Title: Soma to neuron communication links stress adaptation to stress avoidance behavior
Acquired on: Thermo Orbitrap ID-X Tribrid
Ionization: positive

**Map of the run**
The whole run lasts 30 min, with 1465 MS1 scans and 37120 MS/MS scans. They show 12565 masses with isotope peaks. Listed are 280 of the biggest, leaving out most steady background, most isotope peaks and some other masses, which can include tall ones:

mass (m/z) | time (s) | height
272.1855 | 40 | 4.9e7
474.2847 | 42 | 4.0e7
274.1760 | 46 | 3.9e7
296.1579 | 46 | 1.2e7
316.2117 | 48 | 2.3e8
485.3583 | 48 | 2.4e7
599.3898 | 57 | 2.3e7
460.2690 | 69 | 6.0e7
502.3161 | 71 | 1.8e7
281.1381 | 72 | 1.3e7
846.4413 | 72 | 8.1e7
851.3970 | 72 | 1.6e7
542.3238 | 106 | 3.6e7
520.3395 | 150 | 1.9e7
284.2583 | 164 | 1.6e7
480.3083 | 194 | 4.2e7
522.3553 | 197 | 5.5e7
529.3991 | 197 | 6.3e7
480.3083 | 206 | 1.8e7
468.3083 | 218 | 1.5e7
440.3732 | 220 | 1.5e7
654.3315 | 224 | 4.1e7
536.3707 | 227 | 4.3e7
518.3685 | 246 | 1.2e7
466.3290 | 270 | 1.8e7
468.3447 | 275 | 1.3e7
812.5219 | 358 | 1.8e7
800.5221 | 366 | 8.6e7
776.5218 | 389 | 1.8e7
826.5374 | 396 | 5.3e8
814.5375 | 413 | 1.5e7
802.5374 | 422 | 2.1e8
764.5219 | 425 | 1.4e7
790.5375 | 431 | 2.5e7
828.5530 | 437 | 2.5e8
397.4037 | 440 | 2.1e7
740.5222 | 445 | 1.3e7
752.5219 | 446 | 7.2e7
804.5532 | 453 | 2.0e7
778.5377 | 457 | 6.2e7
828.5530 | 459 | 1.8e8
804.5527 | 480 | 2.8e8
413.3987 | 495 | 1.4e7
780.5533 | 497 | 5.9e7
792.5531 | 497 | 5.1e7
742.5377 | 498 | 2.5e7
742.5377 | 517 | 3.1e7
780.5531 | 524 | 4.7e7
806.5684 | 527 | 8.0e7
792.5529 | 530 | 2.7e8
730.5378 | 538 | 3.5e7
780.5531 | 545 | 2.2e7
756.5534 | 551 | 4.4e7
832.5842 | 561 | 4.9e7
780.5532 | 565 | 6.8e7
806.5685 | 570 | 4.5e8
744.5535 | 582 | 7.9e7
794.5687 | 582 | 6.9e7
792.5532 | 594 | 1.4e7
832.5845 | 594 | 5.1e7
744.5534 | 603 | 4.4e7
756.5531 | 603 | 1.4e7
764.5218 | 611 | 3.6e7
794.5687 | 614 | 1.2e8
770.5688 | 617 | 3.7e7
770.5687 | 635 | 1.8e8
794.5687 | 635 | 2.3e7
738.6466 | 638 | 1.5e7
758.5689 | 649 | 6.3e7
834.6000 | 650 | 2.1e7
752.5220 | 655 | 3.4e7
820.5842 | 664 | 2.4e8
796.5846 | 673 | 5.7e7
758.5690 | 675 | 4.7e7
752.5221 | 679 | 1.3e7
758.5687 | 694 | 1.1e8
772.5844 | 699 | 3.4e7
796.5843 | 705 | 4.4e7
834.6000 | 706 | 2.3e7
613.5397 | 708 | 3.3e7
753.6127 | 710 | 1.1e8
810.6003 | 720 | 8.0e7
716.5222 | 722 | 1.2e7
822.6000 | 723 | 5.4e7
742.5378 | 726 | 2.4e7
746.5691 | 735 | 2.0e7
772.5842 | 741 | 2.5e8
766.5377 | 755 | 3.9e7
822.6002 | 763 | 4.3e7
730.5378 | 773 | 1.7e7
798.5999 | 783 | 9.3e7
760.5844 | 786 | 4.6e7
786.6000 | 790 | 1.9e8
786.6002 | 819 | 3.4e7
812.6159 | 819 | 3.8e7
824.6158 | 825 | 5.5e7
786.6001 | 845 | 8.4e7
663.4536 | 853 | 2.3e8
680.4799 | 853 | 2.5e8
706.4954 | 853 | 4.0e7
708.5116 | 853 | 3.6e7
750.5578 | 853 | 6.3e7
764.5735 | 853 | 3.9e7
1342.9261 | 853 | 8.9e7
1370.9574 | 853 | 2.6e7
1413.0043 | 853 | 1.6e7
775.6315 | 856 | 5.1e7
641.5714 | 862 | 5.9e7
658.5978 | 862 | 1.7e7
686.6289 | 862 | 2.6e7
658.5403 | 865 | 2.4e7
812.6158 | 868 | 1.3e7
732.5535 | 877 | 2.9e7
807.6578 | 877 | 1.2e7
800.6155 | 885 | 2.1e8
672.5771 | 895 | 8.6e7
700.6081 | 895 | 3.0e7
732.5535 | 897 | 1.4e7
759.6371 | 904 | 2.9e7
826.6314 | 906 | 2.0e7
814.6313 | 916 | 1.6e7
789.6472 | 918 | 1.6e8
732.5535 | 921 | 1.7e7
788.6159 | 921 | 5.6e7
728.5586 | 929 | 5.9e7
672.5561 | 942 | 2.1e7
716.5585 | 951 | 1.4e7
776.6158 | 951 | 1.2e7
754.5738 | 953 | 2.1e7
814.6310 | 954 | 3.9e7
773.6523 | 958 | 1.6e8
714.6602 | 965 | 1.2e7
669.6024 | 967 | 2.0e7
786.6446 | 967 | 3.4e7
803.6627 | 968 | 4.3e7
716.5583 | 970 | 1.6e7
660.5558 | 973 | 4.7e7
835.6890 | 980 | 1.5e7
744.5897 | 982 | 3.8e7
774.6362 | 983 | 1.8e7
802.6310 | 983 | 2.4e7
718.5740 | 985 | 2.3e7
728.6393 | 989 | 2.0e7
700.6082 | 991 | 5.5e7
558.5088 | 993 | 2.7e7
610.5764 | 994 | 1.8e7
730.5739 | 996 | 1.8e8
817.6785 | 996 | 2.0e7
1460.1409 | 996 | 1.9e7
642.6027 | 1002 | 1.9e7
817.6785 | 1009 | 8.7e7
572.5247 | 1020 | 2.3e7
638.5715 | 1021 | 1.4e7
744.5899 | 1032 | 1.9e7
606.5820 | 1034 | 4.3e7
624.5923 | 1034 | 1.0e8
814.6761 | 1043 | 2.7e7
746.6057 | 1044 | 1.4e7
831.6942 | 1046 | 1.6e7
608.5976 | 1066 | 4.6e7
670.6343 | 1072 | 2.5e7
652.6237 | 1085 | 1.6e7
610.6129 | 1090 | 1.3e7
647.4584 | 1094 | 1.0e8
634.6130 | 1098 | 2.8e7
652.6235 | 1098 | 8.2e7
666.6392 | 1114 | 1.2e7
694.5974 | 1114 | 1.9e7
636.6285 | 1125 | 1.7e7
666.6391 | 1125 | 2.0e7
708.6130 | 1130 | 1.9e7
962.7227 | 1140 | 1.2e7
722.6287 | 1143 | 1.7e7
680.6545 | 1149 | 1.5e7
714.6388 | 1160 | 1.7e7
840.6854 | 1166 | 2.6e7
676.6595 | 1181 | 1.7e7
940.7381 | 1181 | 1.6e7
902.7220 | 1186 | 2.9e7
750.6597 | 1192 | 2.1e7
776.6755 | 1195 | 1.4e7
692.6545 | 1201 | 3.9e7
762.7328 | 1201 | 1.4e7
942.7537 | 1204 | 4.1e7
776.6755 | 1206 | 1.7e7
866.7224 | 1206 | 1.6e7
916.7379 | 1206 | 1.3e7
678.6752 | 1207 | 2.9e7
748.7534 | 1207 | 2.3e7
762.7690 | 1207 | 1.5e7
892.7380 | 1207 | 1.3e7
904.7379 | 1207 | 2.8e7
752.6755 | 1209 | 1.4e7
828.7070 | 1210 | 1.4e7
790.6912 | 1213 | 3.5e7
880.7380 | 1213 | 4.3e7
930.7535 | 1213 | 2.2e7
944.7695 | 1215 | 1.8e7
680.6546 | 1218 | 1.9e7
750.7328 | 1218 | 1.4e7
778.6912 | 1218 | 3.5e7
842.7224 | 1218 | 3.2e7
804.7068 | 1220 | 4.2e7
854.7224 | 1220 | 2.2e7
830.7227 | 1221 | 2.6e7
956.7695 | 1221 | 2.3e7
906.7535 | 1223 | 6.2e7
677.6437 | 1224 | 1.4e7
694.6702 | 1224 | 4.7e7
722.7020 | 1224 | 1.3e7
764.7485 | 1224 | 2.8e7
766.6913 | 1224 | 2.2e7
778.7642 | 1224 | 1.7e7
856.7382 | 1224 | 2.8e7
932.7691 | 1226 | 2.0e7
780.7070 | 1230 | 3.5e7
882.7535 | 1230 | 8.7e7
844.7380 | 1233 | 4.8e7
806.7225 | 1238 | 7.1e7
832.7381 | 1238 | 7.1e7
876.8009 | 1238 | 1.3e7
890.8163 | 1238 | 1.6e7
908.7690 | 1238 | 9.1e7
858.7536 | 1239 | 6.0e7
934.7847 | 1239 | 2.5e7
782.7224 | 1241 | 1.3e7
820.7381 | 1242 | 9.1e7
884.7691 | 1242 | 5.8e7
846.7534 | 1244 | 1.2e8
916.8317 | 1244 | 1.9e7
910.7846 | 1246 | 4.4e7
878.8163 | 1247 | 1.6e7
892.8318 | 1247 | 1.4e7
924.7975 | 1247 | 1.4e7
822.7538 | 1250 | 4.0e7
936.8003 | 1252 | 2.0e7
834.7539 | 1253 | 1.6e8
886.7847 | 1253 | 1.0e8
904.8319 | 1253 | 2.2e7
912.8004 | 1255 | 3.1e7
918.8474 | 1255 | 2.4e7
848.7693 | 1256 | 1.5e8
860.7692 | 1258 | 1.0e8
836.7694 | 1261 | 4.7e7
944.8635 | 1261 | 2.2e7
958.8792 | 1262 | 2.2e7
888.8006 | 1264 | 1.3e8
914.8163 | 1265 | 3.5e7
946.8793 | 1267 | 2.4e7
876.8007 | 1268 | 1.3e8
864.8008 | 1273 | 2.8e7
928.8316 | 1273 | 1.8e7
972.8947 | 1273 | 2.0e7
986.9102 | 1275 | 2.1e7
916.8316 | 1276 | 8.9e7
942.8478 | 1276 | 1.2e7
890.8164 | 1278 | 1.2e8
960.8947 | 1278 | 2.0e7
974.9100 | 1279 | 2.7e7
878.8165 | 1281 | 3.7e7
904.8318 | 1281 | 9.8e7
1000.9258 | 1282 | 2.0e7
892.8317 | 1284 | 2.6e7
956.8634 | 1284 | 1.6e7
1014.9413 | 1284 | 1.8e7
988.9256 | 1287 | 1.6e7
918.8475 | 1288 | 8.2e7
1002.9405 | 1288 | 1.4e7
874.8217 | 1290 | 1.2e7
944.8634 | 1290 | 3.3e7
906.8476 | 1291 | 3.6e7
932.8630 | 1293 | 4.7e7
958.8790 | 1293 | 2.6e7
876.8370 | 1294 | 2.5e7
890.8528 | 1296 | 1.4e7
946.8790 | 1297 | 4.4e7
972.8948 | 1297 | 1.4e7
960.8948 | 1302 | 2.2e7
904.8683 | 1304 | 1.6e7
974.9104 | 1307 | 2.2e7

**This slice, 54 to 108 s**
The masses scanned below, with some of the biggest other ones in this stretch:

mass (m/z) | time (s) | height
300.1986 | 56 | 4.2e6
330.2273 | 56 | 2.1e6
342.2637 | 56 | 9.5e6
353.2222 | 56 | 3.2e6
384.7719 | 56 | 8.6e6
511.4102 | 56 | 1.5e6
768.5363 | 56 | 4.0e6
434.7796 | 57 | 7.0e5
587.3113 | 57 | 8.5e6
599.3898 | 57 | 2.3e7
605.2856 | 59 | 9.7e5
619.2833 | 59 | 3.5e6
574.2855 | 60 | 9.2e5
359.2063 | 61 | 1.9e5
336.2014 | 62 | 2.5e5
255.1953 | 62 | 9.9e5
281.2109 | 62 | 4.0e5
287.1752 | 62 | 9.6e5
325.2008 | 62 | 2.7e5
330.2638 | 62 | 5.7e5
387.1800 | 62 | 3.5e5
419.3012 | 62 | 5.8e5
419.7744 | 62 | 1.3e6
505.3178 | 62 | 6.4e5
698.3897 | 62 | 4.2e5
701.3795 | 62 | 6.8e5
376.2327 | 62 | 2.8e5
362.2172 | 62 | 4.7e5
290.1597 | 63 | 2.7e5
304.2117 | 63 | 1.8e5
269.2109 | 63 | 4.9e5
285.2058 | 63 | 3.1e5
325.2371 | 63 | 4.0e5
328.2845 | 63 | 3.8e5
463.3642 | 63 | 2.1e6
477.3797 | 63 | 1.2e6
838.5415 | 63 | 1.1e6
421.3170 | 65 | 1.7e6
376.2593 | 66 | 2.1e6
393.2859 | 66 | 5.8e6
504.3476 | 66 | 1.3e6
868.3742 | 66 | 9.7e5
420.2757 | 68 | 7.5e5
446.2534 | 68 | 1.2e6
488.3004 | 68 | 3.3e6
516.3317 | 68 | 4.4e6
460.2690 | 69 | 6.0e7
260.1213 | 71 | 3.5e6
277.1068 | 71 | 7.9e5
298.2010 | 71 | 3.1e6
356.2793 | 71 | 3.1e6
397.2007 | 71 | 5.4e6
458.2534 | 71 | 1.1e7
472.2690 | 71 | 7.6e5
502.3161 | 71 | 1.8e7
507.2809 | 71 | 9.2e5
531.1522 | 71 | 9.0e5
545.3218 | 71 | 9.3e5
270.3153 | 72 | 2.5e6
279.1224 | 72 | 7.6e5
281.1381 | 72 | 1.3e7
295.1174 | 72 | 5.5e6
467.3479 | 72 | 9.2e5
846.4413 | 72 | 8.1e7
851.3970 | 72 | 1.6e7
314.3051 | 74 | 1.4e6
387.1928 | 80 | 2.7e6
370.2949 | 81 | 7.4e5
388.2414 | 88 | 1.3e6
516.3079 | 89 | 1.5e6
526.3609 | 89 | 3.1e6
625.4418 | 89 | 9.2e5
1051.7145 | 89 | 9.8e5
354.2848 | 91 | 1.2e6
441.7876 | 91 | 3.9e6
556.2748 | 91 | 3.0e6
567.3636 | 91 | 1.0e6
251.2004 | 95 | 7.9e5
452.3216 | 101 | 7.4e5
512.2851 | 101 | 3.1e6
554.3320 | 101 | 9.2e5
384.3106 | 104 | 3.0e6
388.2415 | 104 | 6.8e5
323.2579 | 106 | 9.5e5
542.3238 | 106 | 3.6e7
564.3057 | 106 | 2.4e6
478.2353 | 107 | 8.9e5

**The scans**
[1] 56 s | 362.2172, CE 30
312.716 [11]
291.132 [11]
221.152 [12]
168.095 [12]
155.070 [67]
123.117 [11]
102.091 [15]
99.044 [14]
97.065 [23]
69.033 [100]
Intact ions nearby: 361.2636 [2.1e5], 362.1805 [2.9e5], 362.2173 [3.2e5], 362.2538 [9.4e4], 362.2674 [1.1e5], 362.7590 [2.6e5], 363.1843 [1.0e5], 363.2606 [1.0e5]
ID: Tentative composition C17H32NO7+. Estimated probability 0.69. The spectrum may be mixed.
Peak formulas, by exact mass: 155.070 C8H11O3+; 123.117 C9H15+; 99.044 C5H7O2+; 97.065 C6H9O+; 69.033 C4H5O+

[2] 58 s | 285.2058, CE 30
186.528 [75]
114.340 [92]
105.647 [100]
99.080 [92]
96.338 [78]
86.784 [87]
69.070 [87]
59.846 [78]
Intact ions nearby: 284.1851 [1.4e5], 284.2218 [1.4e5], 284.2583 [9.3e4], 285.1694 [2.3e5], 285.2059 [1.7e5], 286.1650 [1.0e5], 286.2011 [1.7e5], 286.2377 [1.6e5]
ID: Tentative composition C16H29O4+. A better scan would help confirm this. Some main peaks are unassigned, so the spectrum may be mixed. The spectrum may be mixed.

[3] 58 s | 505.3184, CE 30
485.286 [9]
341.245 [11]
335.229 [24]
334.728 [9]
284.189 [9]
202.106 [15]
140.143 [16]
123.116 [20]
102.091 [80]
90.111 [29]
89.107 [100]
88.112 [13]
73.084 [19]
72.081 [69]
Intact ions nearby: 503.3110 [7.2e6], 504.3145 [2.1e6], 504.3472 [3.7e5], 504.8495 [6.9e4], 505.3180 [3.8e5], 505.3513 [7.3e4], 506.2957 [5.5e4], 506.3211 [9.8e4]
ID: Fragments with one fitting formula: 140.143 C9H18N+, 123.116 C9H15+, 102.091 C5H12NO+, 89.107 C4H13N2+, 88.112 C5H14N+, 72.081 C4H10N+. No confident formula. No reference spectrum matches.

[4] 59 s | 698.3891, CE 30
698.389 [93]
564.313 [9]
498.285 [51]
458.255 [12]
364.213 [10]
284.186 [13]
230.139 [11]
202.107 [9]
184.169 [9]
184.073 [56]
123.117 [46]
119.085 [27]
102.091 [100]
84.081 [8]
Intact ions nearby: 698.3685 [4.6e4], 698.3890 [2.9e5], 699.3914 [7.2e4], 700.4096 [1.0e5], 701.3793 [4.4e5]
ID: Fragments with one fitting formula: 123.117 C9H15+, 119.085 C9H11+, 102.091 C5H12NO+, 84.081 C5H10N+. No confident formula. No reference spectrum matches.

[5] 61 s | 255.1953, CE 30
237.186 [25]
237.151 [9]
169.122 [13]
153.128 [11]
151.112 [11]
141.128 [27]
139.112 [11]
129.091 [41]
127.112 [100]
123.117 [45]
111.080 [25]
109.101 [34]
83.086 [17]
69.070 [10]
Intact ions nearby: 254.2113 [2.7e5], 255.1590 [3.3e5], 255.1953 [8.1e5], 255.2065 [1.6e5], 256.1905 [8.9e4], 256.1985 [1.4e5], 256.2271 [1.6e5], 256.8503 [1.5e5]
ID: The ion is C15H27O3+. Estimated probability 1.00.
Peak formulas, by exact mass: 169.122 C10H17O2+ (loss of C5H10O); 153.128 C10H17O+; 141.128 C9H17O+; 139.112 C9H15O+; 129.091 C7H13O2+; 127.112 C8H15O+; 123.117 C9H15+; 111.080 C7H11O+; 109.101 C8H13+; 83.086 C6H11+; 69.070 C5H9+

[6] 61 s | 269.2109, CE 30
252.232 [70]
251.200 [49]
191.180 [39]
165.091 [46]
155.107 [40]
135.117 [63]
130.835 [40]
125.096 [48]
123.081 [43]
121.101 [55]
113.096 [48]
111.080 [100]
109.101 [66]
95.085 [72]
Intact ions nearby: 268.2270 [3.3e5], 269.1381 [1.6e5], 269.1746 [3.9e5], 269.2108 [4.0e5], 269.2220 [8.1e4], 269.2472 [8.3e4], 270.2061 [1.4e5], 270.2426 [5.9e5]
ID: The ion is C16H29O3+. Estimated probability 0.98.
Peak formulas, by exact mass: 251.200 C16H27O2+ (loss of H2O); 191.180 C14H23+ (loss of C2H6O3); 135.117 C10H15+; 125.096 C8H13O+; 123.081 C8H11O+; 121.101 C9H13+; 113.096 C7H13O+; 111.080 C7H11O+; 109.101 C8H13+; 95.085 C7H11+
Possible structures for C16H28O3 [M+H]+ (probability): 0.14 Trichobisabolin D, CC(=O)OC(C)CCCC(C)C1C=CC(C)(O)CC1; 0.86 not listed

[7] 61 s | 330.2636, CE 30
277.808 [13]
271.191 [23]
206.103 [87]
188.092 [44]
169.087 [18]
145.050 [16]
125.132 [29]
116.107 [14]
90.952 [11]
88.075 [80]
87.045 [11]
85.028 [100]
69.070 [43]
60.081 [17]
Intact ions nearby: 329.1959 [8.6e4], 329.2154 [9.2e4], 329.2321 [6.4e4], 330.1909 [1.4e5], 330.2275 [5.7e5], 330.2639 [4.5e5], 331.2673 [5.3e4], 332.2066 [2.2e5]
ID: Fragments with one fitting formula: 125.132 C9H17+, 116.107 C6H14NO+, 88.075 C4H10NO+, 85.028 C4H5O2+, 69.070 C5H9+, 60.081 C3H10N+. No confident formula. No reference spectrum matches. The spectrum may be mixed.

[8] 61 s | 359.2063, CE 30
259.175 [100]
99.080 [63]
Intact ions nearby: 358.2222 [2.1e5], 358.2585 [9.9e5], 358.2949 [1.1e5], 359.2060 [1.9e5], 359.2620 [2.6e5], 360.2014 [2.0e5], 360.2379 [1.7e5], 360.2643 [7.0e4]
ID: Tentative composition C18H31O7+. Another ion of the same compound would help confirm this. The spectrum may be mixed.

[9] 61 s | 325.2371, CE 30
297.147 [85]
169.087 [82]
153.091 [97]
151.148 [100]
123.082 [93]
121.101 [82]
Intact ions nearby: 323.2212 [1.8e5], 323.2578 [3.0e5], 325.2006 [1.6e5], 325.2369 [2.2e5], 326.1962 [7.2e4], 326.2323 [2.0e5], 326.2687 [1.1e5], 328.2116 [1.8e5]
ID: The ion is C19H33O4+. A better scan would help confirm this. Estimated probability 0.96.
Peak formulas, by exact mass: 153.091 C9H13O2+; 151.148 C11H19+; 121.101 C9H13+

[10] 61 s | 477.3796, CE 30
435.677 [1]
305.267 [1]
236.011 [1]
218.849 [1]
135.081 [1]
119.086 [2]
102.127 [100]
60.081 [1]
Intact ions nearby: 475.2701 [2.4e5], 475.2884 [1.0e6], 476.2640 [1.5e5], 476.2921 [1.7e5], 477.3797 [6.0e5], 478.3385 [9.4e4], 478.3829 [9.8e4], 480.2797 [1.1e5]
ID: Fragments with one fitting formula: 102.127 C6H16N+. Tentative formulas, best first: C27H49N4O3+ 0.76. The first would be C27H48N4O3 as [M+H]+. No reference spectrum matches.

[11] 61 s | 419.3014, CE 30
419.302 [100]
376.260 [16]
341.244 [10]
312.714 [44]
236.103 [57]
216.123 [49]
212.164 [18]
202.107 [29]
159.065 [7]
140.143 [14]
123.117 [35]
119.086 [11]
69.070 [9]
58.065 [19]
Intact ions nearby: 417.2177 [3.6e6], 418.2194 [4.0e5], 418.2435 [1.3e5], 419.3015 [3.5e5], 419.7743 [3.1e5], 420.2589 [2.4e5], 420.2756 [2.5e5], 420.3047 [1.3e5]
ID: Fragments with one fitting formula: 140.143 C9H18N+, 123.117 C9H15+, 119.086 C9H11+, 69.070 C5H9+, 58.065 C3H8N+. No confident formula. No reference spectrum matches.

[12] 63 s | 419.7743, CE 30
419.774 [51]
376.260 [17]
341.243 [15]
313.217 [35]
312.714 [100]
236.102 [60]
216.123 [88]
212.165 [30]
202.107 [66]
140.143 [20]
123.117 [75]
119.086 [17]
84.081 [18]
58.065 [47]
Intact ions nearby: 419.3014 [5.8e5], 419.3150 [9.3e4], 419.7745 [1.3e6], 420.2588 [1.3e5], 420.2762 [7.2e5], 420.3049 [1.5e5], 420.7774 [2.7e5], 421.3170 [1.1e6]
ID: Fragments with one fitting formula: 140.143 C9H18N+, 123.117 C9H15+, 119.086 C9H11+, 84.081 C5H10N+, 58.065 C3H8N+. No confident formula. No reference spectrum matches. The spectrum may be mixed.

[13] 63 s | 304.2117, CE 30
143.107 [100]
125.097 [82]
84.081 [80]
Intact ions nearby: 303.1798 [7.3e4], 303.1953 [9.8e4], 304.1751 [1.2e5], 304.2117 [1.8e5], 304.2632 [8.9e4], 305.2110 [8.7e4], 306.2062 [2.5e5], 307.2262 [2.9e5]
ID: The ion is C15H30NO5+. Estimated probability 0.93.
Peak formulas, by exact mass: 143.107 C8H15O2+; 125.097 C8H13O+; 84.081 C5H10N+

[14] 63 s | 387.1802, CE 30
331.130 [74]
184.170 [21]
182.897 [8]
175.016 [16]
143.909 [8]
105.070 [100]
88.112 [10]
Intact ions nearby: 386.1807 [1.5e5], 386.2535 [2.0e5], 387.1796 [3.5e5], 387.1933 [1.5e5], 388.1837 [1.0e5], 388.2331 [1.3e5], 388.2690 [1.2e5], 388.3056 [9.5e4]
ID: Tentative composition C22H27O6+. A better scan would help confirm this.

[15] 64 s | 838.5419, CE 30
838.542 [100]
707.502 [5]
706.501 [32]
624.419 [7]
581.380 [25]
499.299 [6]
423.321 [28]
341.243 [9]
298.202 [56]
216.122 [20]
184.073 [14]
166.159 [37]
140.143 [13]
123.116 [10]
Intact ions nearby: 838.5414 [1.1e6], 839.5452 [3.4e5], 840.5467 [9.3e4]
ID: Fragments with one fitting formula: 166.159 C11H20N+, 140.143 C9H18N+, 123.116 C9H15+. No confident formula. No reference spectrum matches.

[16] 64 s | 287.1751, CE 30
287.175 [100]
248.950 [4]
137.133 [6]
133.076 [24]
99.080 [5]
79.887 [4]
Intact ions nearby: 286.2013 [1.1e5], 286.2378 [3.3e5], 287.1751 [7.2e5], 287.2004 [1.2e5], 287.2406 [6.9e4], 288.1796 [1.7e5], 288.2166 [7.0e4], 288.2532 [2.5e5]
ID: Tentative composition C17H23N2O2+. Estimated probability 0.53.
Peak formulas, by exact mass: 287.175 C17H23N2O2+ precursor; 137.133 C10H17+; 133.076 C8H9N2+; 99.080 C6H11O+

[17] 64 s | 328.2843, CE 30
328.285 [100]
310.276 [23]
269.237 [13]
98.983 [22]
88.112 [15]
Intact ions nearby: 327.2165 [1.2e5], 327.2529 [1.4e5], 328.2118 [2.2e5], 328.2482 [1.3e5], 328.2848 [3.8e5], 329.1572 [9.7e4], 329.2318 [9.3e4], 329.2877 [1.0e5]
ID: Tentative composition C19H38NO3+. A better scan would help confirm this.

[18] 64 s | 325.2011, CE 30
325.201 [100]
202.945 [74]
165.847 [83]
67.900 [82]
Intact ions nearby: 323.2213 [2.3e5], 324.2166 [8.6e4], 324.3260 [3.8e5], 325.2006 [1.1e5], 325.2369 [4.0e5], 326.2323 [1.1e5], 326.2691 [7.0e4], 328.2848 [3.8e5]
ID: Tentative composition C18H29O5+. A better scan would help confirm this. The spectrum may be mixed.

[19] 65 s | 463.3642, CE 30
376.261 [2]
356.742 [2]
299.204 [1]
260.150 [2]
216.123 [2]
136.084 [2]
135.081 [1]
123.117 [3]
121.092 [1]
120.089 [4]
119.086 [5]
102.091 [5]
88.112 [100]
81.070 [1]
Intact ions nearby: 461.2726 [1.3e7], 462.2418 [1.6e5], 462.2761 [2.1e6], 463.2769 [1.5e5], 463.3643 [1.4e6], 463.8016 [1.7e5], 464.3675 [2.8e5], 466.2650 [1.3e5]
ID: Tentative formulas, best first: C26H47N4O3+ 0.76. The first would be C26H46N4O3 as [M+H]+. Under C26H47N4O3+: assigned ions: 119.086 C9H11+, 102.091 C5H12NO+, 88.112 C5H14N+. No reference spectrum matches.

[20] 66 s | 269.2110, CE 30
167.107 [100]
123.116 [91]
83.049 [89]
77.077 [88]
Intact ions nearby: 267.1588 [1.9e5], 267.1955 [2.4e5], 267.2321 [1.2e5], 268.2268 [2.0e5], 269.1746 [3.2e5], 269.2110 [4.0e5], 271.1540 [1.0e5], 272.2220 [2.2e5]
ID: The ion is C16H29O3+. Estimated probability 0.93.
Peak formulas, by exact mass: 167.107 C10H15O2+; 123.116 C9H15+; 83.049 C5H7O+

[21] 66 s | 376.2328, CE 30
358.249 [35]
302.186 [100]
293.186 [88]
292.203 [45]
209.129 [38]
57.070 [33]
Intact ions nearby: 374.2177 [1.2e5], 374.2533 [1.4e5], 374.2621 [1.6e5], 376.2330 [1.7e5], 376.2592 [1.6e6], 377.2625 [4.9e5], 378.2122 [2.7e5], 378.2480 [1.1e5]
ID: Tentative composition C18H34NO7+. A better scan would help confirm this. The spectrum may be mixed.

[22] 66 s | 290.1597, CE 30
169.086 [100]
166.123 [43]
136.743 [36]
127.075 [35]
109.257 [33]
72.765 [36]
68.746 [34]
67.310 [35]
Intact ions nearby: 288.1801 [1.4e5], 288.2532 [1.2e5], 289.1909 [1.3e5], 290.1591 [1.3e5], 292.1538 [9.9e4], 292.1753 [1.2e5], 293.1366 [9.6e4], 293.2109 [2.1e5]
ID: Tentative composition C13H24NO6+. Estimated probability 0.56.
Peak formulas, by exact mass: 169.086 C9H13O3+; 166.123 C10H16NO+; 127.075 C7H11O2+

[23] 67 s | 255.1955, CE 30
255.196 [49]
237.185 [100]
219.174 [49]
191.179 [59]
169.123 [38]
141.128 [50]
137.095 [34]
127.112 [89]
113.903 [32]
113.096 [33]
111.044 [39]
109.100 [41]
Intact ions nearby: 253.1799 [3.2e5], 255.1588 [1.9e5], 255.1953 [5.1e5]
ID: The ion is C15H27O3+. Estimated probability 0.99.
Peak formulas, by exact mass: 255.196 C15H27O3+ precursor; 237.185 C15H25O2+ (loss of H2O); 219.174 C15H23O+ (loss of 2 H2O); 191.179 C14H23+ (loss of CH2O2 + H2O); 169.123 C10H17O2+ (loss of C5H10O); 141.128 C9H17O+; 137.095 C9H13O+; 127.112 C8H15O+; 113.096 C7H13O+; 111.044 C6H7O2+; 109.100 C8H13+

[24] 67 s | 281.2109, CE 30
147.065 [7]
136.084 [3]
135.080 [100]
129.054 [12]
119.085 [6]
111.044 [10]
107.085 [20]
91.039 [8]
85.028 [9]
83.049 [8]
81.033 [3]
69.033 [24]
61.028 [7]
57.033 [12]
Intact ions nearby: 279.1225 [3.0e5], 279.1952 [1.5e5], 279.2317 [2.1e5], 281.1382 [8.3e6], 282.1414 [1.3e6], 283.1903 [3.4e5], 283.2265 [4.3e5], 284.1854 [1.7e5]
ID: Tentative composition C17H29O3+. Estimated probability 0.74. The spectrum may be mixed.
Peak formulas, by exact mass: 135.080 C9H11O+; 129.054 C6H9O3+; 119.085 C9H11+; 111.044 C6H7O2+; 107.085 C8H11+; 91.039 C3H7O3+; 85.028 C4H5O2+; 83.049 C5H7O+; 69.033 C4H5O+; 61.028 C2H5O2+; 57.033 C3H5O+
Possible structures for C17H28O3 [M+H]+ (probability): 0.12 Dihydropanaxacol, CCCCCCCC(O)C(O)CC#CC#CC(O)CC; 0.88 not listed

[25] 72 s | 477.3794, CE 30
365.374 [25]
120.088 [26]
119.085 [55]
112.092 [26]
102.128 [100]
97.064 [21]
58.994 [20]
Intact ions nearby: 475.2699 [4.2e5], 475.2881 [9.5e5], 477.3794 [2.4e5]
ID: Fragments with one fitting formula: 119.085 C9H11+, 102.128 C6H16N+. No confident formula. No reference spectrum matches.

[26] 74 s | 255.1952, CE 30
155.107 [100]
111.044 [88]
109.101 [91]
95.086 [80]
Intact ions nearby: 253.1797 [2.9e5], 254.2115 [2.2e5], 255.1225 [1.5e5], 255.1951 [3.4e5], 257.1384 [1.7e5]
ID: The ion is C15H27O3+. Estimated probability 0.99.
Peak formulas, by exact mass: 155.107 C9H15O2+; 111.044 C6H7O2+; 109.101 C8H13+; 95.086 C7H11+

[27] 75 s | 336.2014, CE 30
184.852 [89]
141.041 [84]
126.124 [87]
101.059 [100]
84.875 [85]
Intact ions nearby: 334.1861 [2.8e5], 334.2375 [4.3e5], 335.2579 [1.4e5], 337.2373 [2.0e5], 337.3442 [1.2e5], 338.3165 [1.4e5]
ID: The ion is C15H30NO7+. A better scan would help confirm this. Some main peaks are unassigned, so the spectrum may be mixed.

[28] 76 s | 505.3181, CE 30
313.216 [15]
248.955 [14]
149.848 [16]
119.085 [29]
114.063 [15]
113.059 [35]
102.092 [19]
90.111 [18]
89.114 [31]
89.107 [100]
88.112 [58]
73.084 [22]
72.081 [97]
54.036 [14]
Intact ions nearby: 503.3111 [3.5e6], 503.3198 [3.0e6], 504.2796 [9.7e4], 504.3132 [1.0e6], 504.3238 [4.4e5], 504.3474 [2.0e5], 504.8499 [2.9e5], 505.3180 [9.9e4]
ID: Fragments with one fitting formula: 119.085 C9H11+, 113.059 C6H9O2+, 89.107 C4H13N2+, 88.112 C5H14N+, 72.081 C4H10N+. No confident formula. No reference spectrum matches. The spectrum may be mixed.

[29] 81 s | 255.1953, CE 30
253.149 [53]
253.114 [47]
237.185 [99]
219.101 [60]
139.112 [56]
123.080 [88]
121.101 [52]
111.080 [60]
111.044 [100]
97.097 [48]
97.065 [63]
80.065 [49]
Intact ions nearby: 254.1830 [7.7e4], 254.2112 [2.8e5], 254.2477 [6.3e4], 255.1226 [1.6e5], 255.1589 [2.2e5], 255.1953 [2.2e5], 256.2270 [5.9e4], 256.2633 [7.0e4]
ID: The ion is C15H27O3+. Estimated probability 0.97.
Peak formulas, by exact mass: 237.185 C15H25O2+ (loss of H2O); 139.112 C9H15O+; 123.080 C8H11O+; 121.101 C9H13+; 111.080 C7H11O+; 111.044 C6H7O2+; 97.065 C6H9O+
Possible structures (probability): 0.09 CC(C)CC(O)C1OC2C(CCC(C)(O)C2O)C1C as [M+H-H2O]+; 0.03 3-decylidene-4-hydroxy-5-methyloxolan-2-one, CCCCCCCCCC=C1C(=O)OC(C)C1O as [M+H]+; 0.88 not listed

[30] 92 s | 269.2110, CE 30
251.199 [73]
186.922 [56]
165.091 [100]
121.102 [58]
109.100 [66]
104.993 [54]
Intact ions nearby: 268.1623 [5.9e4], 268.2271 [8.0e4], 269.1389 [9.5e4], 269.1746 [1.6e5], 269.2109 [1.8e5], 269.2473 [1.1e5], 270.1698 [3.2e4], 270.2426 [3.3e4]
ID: Tentative composition C16H29O3+. The spectrum may be mixed.

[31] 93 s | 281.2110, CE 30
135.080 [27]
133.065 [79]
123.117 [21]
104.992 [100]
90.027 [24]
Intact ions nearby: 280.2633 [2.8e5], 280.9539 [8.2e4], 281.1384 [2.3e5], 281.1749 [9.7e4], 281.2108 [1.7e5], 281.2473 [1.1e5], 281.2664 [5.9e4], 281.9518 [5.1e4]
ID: Tentative composition C17H29O3+. A better scan would help confirm this. Estimated probability 0.71. The spectrum may be mixed.
Peak formulas, by exact mass: 135.080 C9H11O+; 133.065 C9H9O+; 123.117 C9H15+

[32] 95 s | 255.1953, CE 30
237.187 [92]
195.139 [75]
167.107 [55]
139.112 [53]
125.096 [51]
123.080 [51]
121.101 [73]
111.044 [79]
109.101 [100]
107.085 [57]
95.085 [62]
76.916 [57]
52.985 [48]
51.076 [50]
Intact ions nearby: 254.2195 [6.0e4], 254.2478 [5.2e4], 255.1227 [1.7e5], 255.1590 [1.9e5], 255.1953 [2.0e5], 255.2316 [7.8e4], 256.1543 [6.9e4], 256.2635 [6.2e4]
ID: The ion is C15H27O3+. Estimated probability 0.99.
Peak formulas, by exact mass: 167.107 C10H15O2+ (loss of C5H12O); 139.112 C9H15O+; 125.096 C8H13O+; 123.080 C8H11O+; 121.101 C9H13+; 111.044 C6H7O2+; 109.101 C8H13+; 107.085 C8H11+; 95.085 C7H11+

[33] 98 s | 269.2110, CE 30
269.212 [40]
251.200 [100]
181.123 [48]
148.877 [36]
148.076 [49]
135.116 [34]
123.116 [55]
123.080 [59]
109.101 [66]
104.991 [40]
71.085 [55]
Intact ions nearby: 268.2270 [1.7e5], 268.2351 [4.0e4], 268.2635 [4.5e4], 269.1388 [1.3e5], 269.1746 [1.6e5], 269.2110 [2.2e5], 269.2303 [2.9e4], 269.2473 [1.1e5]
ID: A weak lead: FA 16:2;O, C16H28O3, [M+H]+. Estimated probability 0.57. The spectrum may be mixed.
Peak formulas, by exact mass: 269.212 C16H29O3+ precursor; 251.200 C16H27O2+ (loss of H2O); 181.123 C11H17O2+ (loss of C5H12O); 135.116 C10H15+; 123.116 C9H15+; 123.080 C8H11O+; 109.101 C8H13+; 71.085 C5H11+

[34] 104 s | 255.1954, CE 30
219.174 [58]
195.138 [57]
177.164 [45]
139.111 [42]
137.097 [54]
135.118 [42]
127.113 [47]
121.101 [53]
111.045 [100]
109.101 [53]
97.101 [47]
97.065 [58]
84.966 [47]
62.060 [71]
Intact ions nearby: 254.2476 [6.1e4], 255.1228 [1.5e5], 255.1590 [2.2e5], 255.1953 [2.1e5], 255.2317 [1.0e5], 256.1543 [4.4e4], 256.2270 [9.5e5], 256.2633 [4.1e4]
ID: The ion is C15H27O3+. Estimated probability 0.98.
Peak formulas, by exact mass: 219.174 C15H23O+ (loss of 2 H2O); 195.138 C12H19O2+ (loss of C3H8O); 177.164 C13H21+ (loss of C2H6O3); 139.111 C9H15O+; 121.101 C9H13+; 111.045 C6H7O2+; 109.101 C8H13+; 97.101 C7H13+; 97.065 C6H9O+

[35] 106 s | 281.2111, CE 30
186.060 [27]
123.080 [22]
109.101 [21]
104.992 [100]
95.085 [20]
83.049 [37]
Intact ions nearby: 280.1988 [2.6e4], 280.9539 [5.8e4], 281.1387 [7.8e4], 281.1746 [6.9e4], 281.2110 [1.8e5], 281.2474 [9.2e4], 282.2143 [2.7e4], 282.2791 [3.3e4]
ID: The ion is C17H29O3+. A better scan would help confirm this. Some main peaks are unassigned, so the spectrum may be mixed. The spectrum may be mixed.

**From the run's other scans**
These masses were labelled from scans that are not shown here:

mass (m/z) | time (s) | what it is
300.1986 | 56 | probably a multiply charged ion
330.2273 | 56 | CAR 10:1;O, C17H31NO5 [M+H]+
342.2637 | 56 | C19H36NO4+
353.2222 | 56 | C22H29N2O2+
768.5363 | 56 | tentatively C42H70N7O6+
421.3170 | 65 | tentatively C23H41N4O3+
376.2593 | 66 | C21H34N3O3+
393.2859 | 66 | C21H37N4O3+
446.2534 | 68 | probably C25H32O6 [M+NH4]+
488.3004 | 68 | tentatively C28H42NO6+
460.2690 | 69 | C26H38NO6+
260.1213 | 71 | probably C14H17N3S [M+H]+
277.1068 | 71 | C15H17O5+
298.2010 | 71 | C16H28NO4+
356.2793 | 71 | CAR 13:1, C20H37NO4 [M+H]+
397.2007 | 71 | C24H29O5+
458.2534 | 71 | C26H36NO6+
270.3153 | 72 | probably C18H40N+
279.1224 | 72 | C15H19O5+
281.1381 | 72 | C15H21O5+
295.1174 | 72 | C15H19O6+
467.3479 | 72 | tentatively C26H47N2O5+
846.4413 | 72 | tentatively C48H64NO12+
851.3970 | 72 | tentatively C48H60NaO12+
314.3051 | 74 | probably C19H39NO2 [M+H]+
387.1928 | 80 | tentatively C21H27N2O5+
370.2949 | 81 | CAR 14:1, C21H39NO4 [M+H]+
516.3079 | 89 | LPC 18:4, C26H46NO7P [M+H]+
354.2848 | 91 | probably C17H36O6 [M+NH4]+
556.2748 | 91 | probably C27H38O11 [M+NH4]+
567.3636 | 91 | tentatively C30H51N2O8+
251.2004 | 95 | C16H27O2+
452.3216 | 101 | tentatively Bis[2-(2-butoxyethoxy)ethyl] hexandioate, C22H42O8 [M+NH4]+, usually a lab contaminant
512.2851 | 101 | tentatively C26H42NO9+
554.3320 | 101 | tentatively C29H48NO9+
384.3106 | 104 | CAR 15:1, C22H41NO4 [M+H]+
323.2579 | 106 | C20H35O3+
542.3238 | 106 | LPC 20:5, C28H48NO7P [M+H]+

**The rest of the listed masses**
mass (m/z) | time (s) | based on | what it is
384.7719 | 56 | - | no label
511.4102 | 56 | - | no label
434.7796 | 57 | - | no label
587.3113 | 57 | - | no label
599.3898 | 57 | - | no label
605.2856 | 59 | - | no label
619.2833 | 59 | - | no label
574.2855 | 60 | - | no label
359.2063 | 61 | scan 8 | tentatively C18H31O7+ (the spectrum may be mixed)
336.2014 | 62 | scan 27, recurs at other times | probably C15H30NO7+ (the spectrum may be mixed) (perhaps background, or a peak's tail)
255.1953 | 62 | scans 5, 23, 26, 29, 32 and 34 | C15H27O3+
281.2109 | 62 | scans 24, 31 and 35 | tentatively C17H29O3+ (the spectrum may be mixed)
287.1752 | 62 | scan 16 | tentatively C17H23N2O2+
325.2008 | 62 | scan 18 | tentatively C18H29O5+ (the spectrum may be mixed)
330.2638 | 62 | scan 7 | no label
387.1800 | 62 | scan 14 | tentatively C22H27O6+
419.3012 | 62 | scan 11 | no label
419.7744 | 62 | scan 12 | no label
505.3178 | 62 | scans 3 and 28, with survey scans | probably an isotope peak of 504.3142
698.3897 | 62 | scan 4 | no label
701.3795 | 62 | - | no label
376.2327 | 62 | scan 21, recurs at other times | tentatively C18H34NO7+ (the spectrum may be mixed) (perhaps background, or a peak's tail)
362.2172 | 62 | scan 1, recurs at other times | tentatively C17H32NO7+ (the spectrum may be mixed) (perhaps background, or a peak's tail)
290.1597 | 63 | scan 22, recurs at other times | tentatively C13H24NO6+ (perhaps background, or a peak's tail)
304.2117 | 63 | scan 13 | C15H30NO5+
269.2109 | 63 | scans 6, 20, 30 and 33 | tentatively FA 16:2;O, C16H28O3 [M+H]+ (the spectrum may be mixed)
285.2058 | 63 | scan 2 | tentatively C16H29O4+ (the spectrum may be mixed)
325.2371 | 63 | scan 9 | probably C19H33O4+
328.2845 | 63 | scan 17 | tentatively C19H38NO3+
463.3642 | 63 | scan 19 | no label
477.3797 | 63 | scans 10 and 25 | no label
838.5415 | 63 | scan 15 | no label
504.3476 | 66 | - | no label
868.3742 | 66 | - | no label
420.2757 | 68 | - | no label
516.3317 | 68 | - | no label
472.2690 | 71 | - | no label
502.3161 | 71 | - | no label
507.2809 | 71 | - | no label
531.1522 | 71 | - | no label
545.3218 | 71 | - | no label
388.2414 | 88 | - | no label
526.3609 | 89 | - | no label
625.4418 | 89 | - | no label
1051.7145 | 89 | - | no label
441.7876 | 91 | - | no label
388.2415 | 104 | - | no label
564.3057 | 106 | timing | probably [M+Na]+ of the molecule that gives 542.3238 (LPC 20:5)
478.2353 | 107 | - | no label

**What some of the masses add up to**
- At 106 s, 2 masses probably come from one molecule, LPC 20:5 (C28H48NO7P): 542.3238 [M+H]+ and 564.3057 [M+Na]+.